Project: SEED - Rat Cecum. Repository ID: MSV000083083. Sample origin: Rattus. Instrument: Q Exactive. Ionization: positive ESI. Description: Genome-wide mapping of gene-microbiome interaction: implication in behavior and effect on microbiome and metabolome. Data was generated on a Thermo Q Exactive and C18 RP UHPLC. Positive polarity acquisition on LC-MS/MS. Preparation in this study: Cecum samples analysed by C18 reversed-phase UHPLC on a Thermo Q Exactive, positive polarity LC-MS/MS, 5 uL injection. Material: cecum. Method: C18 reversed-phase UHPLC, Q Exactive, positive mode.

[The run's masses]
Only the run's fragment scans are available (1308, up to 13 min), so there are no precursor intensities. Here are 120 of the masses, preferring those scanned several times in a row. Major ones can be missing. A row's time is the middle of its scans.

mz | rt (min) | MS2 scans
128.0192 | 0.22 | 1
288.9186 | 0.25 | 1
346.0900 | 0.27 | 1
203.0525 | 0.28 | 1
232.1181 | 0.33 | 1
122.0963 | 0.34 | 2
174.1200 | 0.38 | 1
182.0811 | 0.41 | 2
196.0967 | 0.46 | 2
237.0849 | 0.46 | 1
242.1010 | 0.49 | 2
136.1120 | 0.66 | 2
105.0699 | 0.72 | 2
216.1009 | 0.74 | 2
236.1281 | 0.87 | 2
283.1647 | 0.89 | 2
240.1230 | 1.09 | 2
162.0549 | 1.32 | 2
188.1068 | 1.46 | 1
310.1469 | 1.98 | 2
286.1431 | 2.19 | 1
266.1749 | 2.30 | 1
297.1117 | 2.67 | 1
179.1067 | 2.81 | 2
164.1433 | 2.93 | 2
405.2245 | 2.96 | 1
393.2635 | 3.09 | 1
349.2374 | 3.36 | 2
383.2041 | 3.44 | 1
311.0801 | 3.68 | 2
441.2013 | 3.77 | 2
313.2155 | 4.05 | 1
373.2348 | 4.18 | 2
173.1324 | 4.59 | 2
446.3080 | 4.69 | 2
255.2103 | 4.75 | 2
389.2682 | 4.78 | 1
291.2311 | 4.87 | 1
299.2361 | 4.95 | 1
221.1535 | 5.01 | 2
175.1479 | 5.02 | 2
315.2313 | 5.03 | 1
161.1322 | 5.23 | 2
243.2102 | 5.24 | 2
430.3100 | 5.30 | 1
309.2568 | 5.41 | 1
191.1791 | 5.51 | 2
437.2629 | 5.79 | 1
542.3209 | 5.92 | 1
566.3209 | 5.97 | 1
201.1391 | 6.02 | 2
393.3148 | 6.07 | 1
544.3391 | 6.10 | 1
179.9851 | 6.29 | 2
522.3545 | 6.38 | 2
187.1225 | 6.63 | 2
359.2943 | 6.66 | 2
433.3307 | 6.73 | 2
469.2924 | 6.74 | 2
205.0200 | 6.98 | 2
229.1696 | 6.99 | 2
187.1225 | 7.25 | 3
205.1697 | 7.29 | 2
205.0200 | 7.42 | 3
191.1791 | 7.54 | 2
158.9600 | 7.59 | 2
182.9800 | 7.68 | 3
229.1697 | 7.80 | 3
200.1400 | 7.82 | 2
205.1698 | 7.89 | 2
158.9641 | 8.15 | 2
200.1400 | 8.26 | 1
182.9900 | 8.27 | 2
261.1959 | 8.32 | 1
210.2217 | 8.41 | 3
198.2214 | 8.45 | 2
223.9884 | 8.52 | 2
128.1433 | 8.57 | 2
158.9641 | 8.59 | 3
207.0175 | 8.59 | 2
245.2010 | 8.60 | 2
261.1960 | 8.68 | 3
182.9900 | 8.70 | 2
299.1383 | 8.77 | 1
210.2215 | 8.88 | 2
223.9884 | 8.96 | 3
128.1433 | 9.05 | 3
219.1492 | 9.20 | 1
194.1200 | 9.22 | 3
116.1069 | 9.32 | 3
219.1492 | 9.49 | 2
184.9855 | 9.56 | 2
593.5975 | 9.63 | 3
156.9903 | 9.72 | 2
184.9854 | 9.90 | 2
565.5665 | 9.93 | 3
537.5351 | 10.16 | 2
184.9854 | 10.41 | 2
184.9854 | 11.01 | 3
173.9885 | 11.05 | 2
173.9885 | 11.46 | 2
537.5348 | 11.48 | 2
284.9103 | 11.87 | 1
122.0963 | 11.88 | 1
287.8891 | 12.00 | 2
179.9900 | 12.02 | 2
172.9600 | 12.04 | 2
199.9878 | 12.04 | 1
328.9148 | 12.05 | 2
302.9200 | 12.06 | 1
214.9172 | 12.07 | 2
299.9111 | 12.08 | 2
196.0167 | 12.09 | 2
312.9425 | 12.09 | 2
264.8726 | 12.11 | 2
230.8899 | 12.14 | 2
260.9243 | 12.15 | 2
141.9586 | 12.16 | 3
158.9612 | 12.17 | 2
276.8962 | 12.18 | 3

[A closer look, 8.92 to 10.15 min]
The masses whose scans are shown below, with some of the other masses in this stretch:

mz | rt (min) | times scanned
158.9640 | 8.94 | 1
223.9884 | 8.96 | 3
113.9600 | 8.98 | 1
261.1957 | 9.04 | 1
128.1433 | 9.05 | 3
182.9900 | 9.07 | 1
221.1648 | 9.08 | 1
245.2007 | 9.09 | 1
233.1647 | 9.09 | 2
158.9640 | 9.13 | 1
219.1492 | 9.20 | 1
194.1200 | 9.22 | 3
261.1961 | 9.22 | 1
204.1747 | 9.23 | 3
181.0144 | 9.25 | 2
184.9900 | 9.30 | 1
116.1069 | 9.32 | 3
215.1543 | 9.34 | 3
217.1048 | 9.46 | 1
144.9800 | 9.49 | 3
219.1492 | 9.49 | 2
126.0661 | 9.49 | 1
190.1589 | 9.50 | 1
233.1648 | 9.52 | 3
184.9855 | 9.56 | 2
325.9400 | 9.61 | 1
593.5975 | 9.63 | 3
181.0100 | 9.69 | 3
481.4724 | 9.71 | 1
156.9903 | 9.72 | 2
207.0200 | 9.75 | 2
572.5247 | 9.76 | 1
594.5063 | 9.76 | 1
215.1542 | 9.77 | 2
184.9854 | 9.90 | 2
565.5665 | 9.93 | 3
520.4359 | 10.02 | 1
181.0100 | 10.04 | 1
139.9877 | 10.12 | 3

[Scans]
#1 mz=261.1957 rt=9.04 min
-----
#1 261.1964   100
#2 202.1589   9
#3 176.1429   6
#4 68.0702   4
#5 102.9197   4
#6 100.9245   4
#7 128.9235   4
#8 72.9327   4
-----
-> Tentative composition C16H25N2O+.

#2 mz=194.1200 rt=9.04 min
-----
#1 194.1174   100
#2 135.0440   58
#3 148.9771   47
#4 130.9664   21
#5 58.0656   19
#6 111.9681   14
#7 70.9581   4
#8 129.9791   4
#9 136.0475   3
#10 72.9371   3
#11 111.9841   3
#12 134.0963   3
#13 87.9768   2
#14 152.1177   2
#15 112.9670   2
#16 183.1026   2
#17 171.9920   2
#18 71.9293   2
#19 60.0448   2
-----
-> Ion C11H16NO2+, likely [M+H]+ of C11H15NO2; structure open.

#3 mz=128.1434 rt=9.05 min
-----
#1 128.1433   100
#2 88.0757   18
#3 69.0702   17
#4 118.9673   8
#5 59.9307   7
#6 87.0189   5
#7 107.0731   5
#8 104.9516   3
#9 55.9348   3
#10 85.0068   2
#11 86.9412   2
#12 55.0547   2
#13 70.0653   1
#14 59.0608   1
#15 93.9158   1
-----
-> Composition C8H18N+; not identified further.

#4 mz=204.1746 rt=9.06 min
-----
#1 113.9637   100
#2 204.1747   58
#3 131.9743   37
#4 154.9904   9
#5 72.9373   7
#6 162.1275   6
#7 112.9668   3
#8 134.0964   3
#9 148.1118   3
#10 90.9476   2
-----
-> Tentative composition C14H22N+. This spectrum alone may not be enough to confirm it. Some main peaks are unassigned, so the spectrum may be mixed.

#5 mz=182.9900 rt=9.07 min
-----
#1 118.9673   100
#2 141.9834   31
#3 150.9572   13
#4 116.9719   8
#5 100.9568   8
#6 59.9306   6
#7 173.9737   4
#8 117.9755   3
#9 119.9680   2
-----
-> Likely inorganic or metal-containing ion. Confidence 0.80.

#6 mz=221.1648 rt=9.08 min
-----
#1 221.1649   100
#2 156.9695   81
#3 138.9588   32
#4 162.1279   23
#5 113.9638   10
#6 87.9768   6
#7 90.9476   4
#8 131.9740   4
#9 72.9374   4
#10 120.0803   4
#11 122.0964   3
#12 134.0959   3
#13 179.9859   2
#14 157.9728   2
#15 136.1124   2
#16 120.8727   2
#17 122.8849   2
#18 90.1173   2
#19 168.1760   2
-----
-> Likely inorganic or metal-containing ion. Confidence 0.80.

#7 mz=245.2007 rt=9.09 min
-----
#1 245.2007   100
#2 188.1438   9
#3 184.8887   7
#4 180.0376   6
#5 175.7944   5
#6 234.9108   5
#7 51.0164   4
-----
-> Ion C16H25N2+, likely [M+H]+ of C16H24N2; structure open.

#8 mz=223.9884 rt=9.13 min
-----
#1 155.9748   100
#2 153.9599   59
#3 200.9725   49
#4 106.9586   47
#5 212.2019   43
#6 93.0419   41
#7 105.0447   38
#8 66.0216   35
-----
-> Likely inorganic or metal-containing ion. A better scan would help confirm this. Confidence 0.78.

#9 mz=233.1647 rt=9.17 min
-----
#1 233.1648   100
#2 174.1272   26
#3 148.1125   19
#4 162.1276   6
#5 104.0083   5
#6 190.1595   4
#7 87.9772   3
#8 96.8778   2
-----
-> Ion C14H21N2O+, likely [M+H]+ of C14H20N2O; structure open. Confidence 0.71.
Assigned peaks: 233.1648 = C14H21N2O+ (precursor); 190.1595 = C13H20N+ loss of HNCO; 174.1272 = C12H16N+ loss of C2H5NO; 162.1276 = C11H16N+ loss of C3H5NO; 148.1125 = C10H14N+ loss of C4H7NO

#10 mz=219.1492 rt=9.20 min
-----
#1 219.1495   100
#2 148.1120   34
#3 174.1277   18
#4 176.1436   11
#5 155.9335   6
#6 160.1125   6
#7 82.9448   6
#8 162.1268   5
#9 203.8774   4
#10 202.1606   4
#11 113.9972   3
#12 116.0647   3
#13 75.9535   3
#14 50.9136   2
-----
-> Ion C13H19N2O+, likely [M+H]+ of C13H18N2O; structure open. Confidence 0.82.
Assigned peaks: 219.1495 = C13H19N2O+ (precursor); 176.1436 = C12H18N+ loss of HNCO; 174.1277 = C12H16N+ loss of CH3NO; 162.1268 = C11H16N+ loss of C2H3NO; 160.1125 = C11H14N+ loss of C2H5NO; 148.1120 = C10H14N+ loss of C3H5NO

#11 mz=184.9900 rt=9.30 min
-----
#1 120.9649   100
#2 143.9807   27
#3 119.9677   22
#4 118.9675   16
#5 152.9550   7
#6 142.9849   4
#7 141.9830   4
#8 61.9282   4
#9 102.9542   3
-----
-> Likely inorganic or metal-containing ion. Confidence 0.80.

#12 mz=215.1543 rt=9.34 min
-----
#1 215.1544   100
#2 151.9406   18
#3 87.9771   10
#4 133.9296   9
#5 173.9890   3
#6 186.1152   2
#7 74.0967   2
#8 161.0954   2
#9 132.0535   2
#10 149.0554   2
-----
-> Likely inorganic or metal-containing ion. Confidence 0.80.

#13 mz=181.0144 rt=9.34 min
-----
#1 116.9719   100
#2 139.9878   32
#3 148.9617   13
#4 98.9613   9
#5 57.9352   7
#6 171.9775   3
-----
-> Likely inorganic or metal-containing ion. Confidence 0.80.

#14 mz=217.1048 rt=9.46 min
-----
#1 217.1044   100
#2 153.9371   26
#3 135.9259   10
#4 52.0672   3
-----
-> Likely inorganic or metal-containing ion. A better scan would help confirm this. Confidence 0.78.

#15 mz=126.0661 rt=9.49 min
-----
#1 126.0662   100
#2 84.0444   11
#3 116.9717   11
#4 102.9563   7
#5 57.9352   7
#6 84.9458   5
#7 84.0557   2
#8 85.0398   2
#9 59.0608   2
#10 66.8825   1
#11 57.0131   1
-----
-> Ion C5H8N3O+, likely [M+H]+ of C5H7N3O; structure open.

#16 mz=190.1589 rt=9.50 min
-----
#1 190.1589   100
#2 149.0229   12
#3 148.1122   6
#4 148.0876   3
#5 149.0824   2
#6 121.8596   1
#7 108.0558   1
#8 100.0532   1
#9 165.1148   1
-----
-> Composition C13H20N+; not identified further. A better scan would help confirm this.

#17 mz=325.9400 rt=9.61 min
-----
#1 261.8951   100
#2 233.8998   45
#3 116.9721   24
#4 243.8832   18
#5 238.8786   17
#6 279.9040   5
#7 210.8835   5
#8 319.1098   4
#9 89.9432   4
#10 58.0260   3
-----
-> Likely inorganic or metal-containing ion. Confidence 0.80.

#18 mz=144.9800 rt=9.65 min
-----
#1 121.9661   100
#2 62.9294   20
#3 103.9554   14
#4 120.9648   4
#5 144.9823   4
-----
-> Likely inorganic or metal-containing ion. A better scan would help confirm this. Confidence 0.78.

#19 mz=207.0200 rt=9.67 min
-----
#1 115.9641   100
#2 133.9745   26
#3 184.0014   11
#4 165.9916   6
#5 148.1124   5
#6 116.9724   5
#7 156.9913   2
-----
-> Likely inorganic or metal-containing ion. A better scan would help confirm this. Confidence 0.78.

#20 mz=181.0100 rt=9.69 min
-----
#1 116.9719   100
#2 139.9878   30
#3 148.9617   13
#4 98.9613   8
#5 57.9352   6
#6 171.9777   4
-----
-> Likely inorganic or metal-containing ion. Confidence 0.80.

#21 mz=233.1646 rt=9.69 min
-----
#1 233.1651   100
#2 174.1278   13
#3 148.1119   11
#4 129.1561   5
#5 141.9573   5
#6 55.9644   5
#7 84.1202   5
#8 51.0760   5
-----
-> Ion C14H21N2O+, likely [M+H]+ of C14H20N2O; structure open.

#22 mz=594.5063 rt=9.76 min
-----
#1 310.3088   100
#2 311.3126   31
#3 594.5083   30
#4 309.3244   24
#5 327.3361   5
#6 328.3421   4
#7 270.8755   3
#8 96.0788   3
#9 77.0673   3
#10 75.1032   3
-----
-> Composition C34H69NNaO5+; not identified further. Another ion of the same compound would help confirm this.

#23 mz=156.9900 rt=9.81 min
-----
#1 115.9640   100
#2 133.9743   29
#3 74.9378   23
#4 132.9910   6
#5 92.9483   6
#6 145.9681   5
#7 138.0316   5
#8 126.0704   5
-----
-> Likely inorganic or metal-containing ion. Confidence 0.80.

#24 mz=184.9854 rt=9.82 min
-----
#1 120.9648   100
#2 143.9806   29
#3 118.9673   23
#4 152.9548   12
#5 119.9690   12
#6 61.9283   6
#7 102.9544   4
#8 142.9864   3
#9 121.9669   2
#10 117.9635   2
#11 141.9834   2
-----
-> Likely inorganic or metal-containing ion. Confidence 0.80.

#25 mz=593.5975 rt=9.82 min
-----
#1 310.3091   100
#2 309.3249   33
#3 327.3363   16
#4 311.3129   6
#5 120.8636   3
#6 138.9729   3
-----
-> Likely CCCCCCCCCCCCCCCCCC(=O)NCCNC(=O)CCCCCCCCCCCCCCCCC or a close isomer (C38H76N2O2, [M+H]+). Confidence 0.75.
Assigned peaks: 327.3363 = C20H43N2O+; 310.3091 = C20H40NO+

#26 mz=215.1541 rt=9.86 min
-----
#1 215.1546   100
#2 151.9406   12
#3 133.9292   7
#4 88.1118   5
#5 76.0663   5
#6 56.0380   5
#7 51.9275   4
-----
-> Likely inorganic or metal-containing ion. A better scan would help confirm this. Confidence 0.78.

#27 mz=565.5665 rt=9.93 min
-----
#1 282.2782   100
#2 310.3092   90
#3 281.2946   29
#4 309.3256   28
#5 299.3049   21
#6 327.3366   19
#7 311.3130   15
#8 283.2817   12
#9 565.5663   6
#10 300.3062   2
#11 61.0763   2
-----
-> Likely N-[2-(hexadecanoylamino)ethyl]octadecanamide, CCCCCCCCCCCCCCCCCC(=O)NCCNC(=O)CCCCCCCCCCCCCCC or a close isomer (C36H72N2O2, [M+H]+). Confidence 0.73. Likely class: Fatty Acyls.
Assigned peaks: 565.5663 = C36H73N2O2+ (precursor); 327.3366 = C20H43N2O+; 310.3092 = C20H40NO+; 309.3256 = C20H41N2+; 299.3049 = C18H39N2O+; 282.2782 = C18H36NO+; 281.2946 = C18H37N2+

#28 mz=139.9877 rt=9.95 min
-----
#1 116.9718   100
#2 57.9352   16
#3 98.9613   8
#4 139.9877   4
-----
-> Likely inorganic or metal-containing ion. Confidence 0.80.

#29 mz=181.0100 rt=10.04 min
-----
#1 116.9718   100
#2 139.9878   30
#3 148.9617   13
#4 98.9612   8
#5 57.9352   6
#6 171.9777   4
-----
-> Likely inorganic or metal-containing ion. Confidence 0.80.

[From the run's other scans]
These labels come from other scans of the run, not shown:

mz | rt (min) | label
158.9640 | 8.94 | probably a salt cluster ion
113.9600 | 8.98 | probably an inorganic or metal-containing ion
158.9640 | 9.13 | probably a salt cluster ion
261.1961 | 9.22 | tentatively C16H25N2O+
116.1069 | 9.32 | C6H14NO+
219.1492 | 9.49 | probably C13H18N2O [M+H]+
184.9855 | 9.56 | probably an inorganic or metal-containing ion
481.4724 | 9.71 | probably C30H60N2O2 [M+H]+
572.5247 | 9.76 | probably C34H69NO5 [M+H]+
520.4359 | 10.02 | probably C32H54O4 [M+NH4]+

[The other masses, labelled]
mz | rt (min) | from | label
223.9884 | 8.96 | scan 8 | probably an inorganic or metal-containing ion
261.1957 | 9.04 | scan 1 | tentatively C16H25N2O+
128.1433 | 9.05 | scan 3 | probably C8H18N+
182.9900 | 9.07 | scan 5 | probably an inorganic or metal-containing ion
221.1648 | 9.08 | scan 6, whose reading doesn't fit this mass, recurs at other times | not assigned (perhaps background, or a peak's tail)
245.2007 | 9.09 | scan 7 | probably C16H24N2 [M+H]+
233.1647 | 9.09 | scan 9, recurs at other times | probably C14H20N2O [M+H]+ (perhaps background, or a peak's tail)
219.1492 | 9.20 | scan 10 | probably C13H18N2O [M+H]+
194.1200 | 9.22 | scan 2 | probably C11H15NO2 [M+H]+
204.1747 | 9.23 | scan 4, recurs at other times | tentatively C14H22N+ (the spectrum may be mixed) (perhaps background, or a peak's tail)
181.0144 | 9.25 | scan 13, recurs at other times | probably an inorganic or metal-containing ion (perhaps background, or a peak's tail)
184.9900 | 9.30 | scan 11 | probably an inorganic or metal-containing ion
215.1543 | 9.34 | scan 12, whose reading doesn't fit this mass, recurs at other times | not assigned (perhaps background, or a peak's tail)
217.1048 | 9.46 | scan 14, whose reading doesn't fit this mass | not assigned
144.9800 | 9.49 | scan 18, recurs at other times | probably an inorganic or metal-containing ion (perhaps background, or a peak's tail)
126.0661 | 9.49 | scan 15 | probably C5H7N3O [M+H]+
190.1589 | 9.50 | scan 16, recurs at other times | probably C13H20N+ (perhaps background, or a peak's tail)
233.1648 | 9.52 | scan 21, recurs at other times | probably C14H20N2O [M+H]+ (perhaps background, or a peak's tail)
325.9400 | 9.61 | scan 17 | probably an inorganic or metal-containing ion
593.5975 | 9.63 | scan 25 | likely CCCCCCCCCCCCCCCCCC(=O)NCCNC(=O)CCCCCCCCCCCCCCCCC or an isomer, C38H76N2O2 [M+H]+, usually a lab contaminant
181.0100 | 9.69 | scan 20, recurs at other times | probably an inorganic or metal-containing ion (perhaps background, or a peak's tail)
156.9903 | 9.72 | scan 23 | probably an inorganic or metal-containing ion
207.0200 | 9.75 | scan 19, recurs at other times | probably an inorganic or metal-containing ion (perhaps background, or a peak's tail)
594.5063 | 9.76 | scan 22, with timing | probably [M+Na]+ of the molecule that gives 572.5247 (C34H69NO5)
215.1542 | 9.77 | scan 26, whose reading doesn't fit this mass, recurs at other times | not assigned (perhaps background, or a peak's tail)
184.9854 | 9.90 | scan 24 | probably an inorganic or metal-containing ion
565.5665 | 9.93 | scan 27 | likely N-[2-(hexadecanoylamino)ethyl]octadecanamide or an isomer, C36H72N2O2 [M+H]+, usually a lab contaminant
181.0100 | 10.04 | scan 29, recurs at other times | probably an inorganic or metal-containing ion (perhaps background, or a peak's tail)
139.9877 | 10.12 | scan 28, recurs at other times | probably an inorganic or metal-containing ion (perhaps background, or a peak's tail)

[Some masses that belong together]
- At 9.76 min, 2 masses probably come from one molecule, C34H69NO5: 572.5247 [M+H]+ and 594.5063 [M+Na]+.